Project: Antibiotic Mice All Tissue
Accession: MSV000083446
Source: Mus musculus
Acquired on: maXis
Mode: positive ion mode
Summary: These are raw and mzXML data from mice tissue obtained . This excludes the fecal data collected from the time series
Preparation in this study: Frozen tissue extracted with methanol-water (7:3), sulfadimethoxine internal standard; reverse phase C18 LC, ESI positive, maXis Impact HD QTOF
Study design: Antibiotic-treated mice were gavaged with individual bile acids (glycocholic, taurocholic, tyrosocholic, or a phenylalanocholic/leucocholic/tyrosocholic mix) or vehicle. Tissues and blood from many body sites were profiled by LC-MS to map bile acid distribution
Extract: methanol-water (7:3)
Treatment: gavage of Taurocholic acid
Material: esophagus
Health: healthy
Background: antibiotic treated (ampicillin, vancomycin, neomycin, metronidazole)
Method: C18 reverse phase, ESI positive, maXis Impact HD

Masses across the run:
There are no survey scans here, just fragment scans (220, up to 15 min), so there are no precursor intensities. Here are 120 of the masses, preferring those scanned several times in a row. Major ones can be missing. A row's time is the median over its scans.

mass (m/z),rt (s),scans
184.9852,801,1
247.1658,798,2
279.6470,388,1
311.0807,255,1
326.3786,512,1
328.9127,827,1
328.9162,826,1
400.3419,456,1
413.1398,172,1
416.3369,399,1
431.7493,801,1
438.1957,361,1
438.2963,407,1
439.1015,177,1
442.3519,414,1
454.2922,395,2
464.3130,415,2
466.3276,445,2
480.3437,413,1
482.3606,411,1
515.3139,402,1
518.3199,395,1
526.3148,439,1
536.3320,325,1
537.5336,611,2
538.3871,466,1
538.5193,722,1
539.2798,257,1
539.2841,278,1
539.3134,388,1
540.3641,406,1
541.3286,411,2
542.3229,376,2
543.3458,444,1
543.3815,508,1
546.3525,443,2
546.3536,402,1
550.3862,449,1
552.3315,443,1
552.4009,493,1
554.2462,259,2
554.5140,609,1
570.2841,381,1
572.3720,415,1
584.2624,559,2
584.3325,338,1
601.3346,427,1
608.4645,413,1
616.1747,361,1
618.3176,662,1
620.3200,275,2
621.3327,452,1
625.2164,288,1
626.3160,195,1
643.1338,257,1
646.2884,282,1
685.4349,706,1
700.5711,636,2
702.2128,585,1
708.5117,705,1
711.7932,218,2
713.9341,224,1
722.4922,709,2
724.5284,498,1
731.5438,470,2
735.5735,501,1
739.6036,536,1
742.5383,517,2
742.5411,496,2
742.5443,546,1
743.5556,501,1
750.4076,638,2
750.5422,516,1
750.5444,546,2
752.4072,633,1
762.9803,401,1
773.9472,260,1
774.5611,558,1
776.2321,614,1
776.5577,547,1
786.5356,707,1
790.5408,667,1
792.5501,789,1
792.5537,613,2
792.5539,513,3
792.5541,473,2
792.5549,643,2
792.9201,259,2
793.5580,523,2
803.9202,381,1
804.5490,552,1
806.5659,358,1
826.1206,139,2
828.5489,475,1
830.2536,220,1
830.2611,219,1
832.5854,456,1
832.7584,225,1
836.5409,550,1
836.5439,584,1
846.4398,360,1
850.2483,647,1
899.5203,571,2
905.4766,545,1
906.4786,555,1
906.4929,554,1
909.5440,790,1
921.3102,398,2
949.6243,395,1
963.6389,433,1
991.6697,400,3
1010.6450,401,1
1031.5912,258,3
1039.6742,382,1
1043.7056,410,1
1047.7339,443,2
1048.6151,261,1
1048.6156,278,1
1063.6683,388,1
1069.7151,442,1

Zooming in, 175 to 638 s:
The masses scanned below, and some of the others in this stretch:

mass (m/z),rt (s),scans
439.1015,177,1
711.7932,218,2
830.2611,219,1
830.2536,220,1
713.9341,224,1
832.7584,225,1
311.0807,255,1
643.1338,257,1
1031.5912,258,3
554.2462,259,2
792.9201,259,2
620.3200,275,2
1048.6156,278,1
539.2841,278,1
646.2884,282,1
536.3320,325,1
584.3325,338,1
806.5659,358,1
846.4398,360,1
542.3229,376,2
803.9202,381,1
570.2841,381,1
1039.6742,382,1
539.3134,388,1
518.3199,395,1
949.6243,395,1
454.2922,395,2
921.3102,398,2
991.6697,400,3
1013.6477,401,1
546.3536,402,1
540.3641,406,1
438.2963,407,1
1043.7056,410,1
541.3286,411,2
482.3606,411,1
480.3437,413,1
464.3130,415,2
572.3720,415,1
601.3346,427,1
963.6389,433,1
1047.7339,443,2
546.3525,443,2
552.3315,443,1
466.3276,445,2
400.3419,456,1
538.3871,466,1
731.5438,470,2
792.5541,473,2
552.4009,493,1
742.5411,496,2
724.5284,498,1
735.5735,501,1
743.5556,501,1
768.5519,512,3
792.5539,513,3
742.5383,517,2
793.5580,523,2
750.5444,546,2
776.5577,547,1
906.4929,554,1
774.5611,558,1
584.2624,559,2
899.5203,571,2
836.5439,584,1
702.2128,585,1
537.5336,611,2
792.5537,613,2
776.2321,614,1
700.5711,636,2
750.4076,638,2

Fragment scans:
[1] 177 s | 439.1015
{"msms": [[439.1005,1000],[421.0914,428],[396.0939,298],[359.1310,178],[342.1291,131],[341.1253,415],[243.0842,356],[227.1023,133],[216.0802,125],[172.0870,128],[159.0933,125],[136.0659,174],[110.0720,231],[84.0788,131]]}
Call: The ion is C17H20N4O8P+.

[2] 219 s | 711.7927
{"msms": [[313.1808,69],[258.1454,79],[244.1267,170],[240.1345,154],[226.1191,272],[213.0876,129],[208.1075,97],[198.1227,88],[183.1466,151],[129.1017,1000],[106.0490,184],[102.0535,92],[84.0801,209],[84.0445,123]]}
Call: Small ions: 129.1017 C6H13N2O+, 106.0490 C3H8NO3+, 84.0801 C5H10N+, 84.0445 C4H6NO+.

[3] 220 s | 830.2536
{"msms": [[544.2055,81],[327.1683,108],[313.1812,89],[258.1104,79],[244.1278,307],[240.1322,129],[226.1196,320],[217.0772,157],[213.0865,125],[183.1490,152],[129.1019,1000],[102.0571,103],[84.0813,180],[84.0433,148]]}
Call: Small ions: 129.1019 C6H13N2O+, 84.0433 C4H6NO+.

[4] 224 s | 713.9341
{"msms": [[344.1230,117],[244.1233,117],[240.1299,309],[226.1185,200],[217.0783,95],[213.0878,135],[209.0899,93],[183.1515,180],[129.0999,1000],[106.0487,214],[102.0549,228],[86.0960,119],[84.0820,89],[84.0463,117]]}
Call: Small ions: 106.0487 C3H8NO3+, 102.0549 C4H8NO2+, 86.0960 C5H12N+.

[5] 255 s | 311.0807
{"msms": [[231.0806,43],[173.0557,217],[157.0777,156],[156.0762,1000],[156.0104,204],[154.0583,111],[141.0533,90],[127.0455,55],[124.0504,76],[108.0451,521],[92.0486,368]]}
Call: [M+H]+ of C12H14N4O4S. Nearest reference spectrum Sulfadimethoxine, COc1cc(NS(=O)(=O)c2ccc(N)cc2)nc(OC)n1; the fit is partial, so an isomer is as likely.
Peak formulas, by exact mass:
- 92.0486 C6H6N+
- 124.0504 C5H6N3O+
- 141.0533 C7H9O3+
- 156.0104 C6H6NO2S+
- 156.0762 C6H10N3O2+
- 173.0557 C6H9N2O4+

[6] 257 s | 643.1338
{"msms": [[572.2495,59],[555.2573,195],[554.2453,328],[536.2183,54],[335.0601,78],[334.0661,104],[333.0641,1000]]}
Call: Elutes with scan 5, and the two masses fit one molecule, C12H14N4O4S, as [M+H]+ there and [2M+Na]+ here. That would make the ion C24H28N8NaO8S2+.

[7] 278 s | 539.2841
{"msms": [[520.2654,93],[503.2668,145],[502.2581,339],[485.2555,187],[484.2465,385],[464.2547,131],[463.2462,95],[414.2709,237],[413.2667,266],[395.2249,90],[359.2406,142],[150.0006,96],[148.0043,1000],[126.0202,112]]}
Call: Tentative composition C26H45NNaO7S+. The selected precursor is its M+1 isotope peak.

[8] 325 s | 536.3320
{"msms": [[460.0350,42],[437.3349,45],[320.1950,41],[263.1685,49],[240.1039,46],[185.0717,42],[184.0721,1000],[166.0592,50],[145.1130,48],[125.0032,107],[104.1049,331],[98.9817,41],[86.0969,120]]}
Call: Likely the lipid PC 18:1 (C26H50NO8P, [M+H]+). A better scan would help confirm this.
Peak formulas, by exact mass:
- 86.0969 C5H12N+
- 437.3349 C23H50O5P+ (C3HNO3 lost)

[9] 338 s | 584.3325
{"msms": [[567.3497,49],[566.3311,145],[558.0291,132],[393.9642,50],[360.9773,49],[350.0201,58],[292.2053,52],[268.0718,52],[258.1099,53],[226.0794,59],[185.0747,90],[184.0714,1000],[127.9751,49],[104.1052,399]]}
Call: Tentative composition C28H52NNaO8P+. Another ion of the same compound would help confirm this.
Peak formulas, by exact mass:
- 292.2053 C21H26N+

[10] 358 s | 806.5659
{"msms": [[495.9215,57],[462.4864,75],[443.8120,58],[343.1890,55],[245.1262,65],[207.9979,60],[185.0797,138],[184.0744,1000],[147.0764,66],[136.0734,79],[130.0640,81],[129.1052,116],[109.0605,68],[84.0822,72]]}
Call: Ion C46H81NO8P+, likely [M+H]+ of C46H80NO8P; structure open.
Peak formulas, by exact mass:
- 130.0640 C9H8N+
- 343.1890 C21H27O4+

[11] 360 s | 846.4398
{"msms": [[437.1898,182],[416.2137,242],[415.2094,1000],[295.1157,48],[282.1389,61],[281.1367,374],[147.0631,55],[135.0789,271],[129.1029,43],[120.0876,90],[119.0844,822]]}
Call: Tentative composition C48H64NO12+. Another ion of the same compound would help confirm this.
Peak formulas, by exact mass:
- 119.0844 C9H11+
- 135.0789 C9H11O+
- 281.1367 C15H21O5+
- 295.1157 C15H19O6+
- 415.2094 C24H31O6+
- 437.1898 C33H25O+

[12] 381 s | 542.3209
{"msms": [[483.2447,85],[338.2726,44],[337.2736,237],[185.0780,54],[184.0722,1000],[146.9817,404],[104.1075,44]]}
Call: Tentative composition C26H50NNaO7P+. Class: Glycerophospholipids.
Peak formulas, by exact mass:
- 146.9817 C2H5NaO4P+
- 337.2736 C21H37O3+
- 483.2447 C23H41NaO7P+ (C3H9N lost)

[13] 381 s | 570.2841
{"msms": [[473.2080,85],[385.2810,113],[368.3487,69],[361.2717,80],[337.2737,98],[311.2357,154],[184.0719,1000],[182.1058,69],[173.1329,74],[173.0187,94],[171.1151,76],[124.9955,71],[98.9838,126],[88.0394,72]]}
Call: Tentatively the lipid LPS 22:6 (C28H44NO9P, [M+H]+). A better scan would help confirm this.
Peak formulas, by exact mass:
- 88.0394 C3H6NO2+
- 98.9838 H4O4P+
- 171.1151 C13H15+
- 311.2357 C22H31O+
- 337.2737 C21H37O3+
- 361.2717 C23H37O3+
- 473.2080 C26H34O6P+

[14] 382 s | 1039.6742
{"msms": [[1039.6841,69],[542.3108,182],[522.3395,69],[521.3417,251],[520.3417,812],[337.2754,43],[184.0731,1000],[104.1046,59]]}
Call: Tentative composition C52H101N2O14P2+. A better scan would help confirm this. Some main peaks are unassigned, so the spectrum may be mixed.

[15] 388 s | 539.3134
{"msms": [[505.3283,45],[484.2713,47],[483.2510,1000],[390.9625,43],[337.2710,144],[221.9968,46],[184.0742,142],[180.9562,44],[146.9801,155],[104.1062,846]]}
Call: Precursor loses C4H8 to 483.2510. Small ions: 104.1062 C5H14NO+.

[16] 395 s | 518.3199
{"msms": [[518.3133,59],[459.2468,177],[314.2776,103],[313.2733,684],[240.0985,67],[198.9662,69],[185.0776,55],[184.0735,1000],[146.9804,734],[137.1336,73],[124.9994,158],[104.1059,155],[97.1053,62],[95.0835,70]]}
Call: The ion is C24H50NNaO7P+. Class: Glycerophospholipids.
Peak formulas, by exact mass:
- 104.1059 C5H14NO+
- 146.9804 C2H5NaO4P+
- 313.2733 C19H37O3+
- 459.2468 C21H41NaO7P+ (C3H9N lost)
- 518.3133 C24H50NNaO7P+ precursor

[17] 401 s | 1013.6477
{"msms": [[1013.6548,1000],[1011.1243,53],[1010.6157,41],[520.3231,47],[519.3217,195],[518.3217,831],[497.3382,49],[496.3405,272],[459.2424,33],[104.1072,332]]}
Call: Tentative composition C48H100N2NaO14P2+.
Peak formulas, by exact mass:
- 104.1072 C5H14NO+
- 1013.6548 C48H100N2NaO14P2+ precursor

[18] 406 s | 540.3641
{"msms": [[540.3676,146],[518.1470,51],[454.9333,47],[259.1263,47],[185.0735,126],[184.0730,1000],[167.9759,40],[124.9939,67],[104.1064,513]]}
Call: Ion C26H55NO8P+, likely [M+H]+ of C26H54NO8P; structure open. Class: Glycerophospholipids.
Peak formulas, by exact mass:
- 104.1064 C5H14NO+
- 540.3676 C26H55NO8P+ precursor

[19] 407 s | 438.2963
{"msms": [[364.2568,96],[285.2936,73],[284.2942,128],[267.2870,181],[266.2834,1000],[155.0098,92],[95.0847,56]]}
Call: Tentatively the lipid LPE O-16:1 (C21H44NO6P, [M+H]+). A better scan would help confirm this.
Peak formulas, by exact mass:
- 95.0847 C7H11+
- 155.0098 C3H8O5P+
- 266.2834 C18H36N+
- 284.2942 C18H38NO+

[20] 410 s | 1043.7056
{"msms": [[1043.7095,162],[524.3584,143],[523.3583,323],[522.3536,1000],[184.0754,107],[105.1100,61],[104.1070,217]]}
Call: The ion is C52H105N2O14P2+. Some main peaks are unassigned, so the spectrum may be mixed.

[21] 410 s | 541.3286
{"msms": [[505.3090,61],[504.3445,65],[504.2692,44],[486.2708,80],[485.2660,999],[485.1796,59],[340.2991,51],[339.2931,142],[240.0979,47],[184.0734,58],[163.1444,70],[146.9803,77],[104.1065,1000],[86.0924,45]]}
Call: Precursor loses C4H8 to 485.2660. Small ions: 104.1065 C5H14NO+.

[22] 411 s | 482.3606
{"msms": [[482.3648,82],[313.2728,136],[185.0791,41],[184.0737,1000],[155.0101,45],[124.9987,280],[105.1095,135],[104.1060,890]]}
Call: Likely the lipid LPC O-16:0 (C24H52NO6P, [M+H]+).
Peak formulas, by exact mass:
- 104.1060 C5H14NO+
- 124.9987 C2H6O4P+
- 155.0101 C3H8O5P+
- 313.2728 C19H37O3+

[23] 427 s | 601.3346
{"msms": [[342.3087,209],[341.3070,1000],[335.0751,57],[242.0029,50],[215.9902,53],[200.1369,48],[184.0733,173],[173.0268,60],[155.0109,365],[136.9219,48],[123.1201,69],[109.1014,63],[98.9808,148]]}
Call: The ion is C27H54O12P+. A better scan would help confirm this.

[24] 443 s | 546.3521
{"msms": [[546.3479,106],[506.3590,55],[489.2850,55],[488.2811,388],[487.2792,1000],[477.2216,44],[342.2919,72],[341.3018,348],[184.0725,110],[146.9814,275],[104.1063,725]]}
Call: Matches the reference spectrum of LPC 18:0: C26H54NO7P, ion [M+Na]+. The spectrum gives chain length, not branching or attachment site. Compound class: lysophosphatidylcholine.
Peak formulas, by exact mass:
- 104.1063 C5H14NO+
- 146.9814 C2H5NaO4P+
- 341.3018 C21H41O3+
- 487.2792 C23H45NaO7P+ (C3H9N lost)
- 546.3479 C26H54NNaO7P+ precursor

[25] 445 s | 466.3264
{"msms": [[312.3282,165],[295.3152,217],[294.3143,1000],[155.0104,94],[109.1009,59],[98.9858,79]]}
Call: Ion C23H49NO6P+, likely [M+H]+ of C23H48NO6P; structure open.
Chance of each structure for C23H48NO6P [M+H]+:
- CCCCCCCCC=CCCCCCCCCNCCOP(=O)(O)OCC(O)CO (in silico), p=0.09
- not listed, p=0.91
Peak formulas, by exact mass:
- 109.1009 C8H13+
- 155.0104 C3H8O5P+
- 294.3143 C20H40N+

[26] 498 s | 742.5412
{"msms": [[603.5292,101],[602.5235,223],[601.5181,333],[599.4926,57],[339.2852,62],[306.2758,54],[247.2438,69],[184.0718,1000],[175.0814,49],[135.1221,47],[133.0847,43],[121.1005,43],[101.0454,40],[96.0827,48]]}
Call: The ion is C41H77NO8P+. Class: Glycerophospholipids.
Peak formulas, by exact mass:
- 121.1005 C9H13+
- 601.5181 C39H69O4+
- 602.5235 C35H73NO4P+

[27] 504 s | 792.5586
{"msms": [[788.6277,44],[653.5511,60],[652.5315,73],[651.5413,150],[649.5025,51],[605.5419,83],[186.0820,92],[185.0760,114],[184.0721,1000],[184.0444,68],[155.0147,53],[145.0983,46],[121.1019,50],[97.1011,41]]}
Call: The ion is C45H79NO8P+. Class: Glycerophospholipids.
Peak formulas, by exact mass:
- 97.1011 C7H13+

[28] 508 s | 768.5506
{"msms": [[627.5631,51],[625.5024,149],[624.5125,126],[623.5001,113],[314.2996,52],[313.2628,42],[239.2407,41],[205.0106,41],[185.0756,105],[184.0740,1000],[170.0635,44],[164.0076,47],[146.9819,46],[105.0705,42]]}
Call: Tentative composition C43H79NO8P+.
Peak formulas, by exact mass:
- 205.0106 C3H10O8P+

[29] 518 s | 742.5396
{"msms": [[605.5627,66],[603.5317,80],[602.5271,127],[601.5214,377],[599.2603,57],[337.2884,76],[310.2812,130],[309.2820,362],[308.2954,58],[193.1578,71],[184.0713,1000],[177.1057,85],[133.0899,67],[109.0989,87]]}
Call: The ion is C41H77NO8P+. Class: Glycerophospholipids.
Peak formulas, by exact mass:
- 193.1578 C13H21O+
- 337.2884 C25H37+
- 603.5317 C39H71O4+

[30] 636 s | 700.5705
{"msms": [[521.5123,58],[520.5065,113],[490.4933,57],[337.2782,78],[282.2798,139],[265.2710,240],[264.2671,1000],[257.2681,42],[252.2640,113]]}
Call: Fragments are those of a hexosylceramide. Mass fits HexCer 18:1;O2/16:0, C40H77NO8, as [M+H]+.
Peak formulas, by exact mass:
- 264.2671 C18H34N+
- 520.5065 C34H66NO2+

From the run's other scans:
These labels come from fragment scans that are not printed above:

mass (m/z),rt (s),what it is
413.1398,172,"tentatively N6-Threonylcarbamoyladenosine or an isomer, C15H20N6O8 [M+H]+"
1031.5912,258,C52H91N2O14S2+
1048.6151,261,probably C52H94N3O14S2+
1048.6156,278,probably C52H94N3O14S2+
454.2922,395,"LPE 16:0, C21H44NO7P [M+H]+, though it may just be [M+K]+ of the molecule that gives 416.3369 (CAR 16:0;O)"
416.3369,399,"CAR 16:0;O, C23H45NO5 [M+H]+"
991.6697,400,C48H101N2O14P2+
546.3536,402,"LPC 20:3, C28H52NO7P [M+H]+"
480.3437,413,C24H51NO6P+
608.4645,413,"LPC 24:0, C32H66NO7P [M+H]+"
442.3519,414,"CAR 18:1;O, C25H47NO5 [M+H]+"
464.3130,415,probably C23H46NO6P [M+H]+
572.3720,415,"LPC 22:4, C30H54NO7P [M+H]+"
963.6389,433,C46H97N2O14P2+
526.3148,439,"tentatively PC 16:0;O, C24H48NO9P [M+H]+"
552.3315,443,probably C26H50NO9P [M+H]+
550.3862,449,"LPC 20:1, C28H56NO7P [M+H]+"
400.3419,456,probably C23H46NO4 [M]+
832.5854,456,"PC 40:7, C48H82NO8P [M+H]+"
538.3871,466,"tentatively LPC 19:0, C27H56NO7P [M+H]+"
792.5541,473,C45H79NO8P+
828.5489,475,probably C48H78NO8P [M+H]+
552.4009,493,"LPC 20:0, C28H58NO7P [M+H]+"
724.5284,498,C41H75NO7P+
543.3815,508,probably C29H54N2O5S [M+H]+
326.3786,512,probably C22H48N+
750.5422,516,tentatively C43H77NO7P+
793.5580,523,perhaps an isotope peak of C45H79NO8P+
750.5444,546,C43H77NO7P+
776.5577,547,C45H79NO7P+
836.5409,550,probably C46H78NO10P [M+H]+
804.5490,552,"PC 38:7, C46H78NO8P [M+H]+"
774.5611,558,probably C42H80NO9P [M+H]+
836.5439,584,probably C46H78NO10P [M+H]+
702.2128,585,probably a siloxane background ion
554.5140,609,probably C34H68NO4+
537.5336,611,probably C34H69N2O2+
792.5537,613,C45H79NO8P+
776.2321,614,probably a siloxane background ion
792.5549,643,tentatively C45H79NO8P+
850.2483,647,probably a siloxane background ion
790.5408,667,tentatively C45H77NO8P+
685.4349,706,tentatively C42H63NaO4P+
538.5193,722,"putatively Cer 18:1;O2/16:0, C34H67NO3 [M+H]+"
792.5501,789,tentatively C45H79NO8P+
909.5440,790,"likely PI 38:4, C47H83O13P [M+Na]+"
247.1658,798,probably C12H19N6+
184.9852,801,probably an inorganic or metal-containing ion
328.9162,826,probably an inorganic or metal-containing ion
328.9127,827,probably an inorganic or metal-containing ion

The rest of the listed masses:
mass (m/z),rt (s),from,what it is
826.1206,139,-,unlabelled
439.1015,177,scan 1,probably C17H20N4O8P+
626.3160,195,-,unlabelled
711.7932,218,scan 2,unlabelled
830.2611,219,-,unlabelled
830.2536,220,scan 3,unlabelled
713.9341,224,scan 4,unlabelled
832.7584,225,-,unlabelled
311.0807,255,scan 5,"tentatively Sulfadimethoxine or an isomer, C12H14N4O4S [M+H]+, often an added standard"
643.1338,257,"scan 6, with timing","probably [2M+Na]+ of the molecule that gives 311.0807 (tentatively Sulfadimethoxine or an isomer), often an added standard"
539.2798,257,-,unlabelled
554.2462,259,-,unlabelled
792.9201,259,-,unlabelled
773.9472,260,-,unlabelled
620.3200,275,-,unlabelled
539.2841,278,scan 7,perhaps an isotope peak of C26H45NNaO7S+
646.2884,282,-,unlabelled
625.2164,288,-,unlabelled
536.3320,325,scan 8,"likely PC 18:1, C26H50NO8P [M+H]+"
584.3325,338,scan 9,tentatively C28H52NNaO8P+
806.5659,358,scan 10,probably C46H80NO8P [M+H]+
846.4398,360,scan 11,tentatively C48H64NO12+
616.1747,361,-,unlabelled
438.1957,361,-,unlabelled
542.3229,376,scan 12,tentatively C26H50NNaO7P+
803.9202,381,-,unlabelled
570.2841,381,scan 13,"tentatively LPS 22:6, C28H44NO9P [M+H]+"
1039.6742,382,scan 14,tentatively C52H101N2O14P2+ (the spectrum may be mixed)
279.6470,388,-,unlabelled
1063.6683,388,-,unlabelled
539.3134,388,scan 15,unlabelled
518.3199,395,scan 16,C24H50NNaO7P+
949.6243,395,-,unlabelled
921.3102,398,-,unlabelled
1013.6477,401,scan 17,tentatively C48H100N2NaO14P2+
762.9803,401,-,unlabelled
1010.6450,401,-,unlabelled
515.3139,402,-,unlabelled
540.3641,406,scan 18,probably C26H54NO8P [M+H]+
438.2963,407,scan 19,"tentatively LPE O-16:1, C21H44NO6P [M+H]+"
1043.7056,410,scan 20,probably C52H105N2O14P2+ (the spectrum may be mixed)
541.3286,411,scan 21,unlabelled
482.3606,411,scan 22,"likely LPC O-16:0, C24H52NO6P [M+H]+"
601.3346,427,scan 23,probably C27H54O12P+
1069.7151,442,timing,probably [2M+Na]+ of the molecule that gives 546.3525 (putatively LPC 18:0)
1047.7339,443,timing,probably [2M+H]+ of the molecule that gives 546.3525 (putatively LPC 18:0)
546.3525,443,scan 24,"putatively LPC 18:0, C26H54NO7P [M+Na]+"
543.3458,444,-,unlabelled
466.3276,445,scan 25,probably C23H48NO6P [M+H]+
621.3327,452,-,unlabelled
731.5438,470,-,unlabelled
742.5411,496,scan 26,C41H77NO8P+
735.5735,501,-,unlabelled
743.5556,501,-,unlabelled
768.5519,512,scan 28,tentatively C43H79NO8P+
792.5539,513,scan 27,C45H79NO8P+
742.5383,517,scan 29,C41H77NO8P+
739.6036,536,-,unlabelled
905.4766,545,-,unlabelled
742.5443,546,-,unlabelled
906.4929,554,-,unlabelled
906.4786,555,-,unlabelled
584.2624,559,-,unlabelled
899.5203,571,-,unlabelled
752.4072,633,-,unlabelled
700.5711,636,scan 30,"HexCer 18:1;O2/16:0, C40H77NO8 [M+H]+"
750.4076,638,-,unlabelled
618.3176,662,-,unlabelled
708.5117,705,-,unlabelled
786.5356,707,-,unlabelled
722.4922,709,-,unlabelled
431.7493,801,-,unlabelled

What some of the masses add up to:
- At 255 s, 2 masses probably come from one molecule, tentatively Sulfadimethoxine or an isomer (C12H14N4O4S), often an added standard: 311.0807 [M+H]+ and 643.1338 [2M+Na]+.
- At 443 s, 3 masses probably come from one molecule, putatively LPC 18:0 (C26H54NO7P): 546.3525 [M+Na]+, 1047.7339 [2M+H]+ and 1069.7151 [2M+Na]+.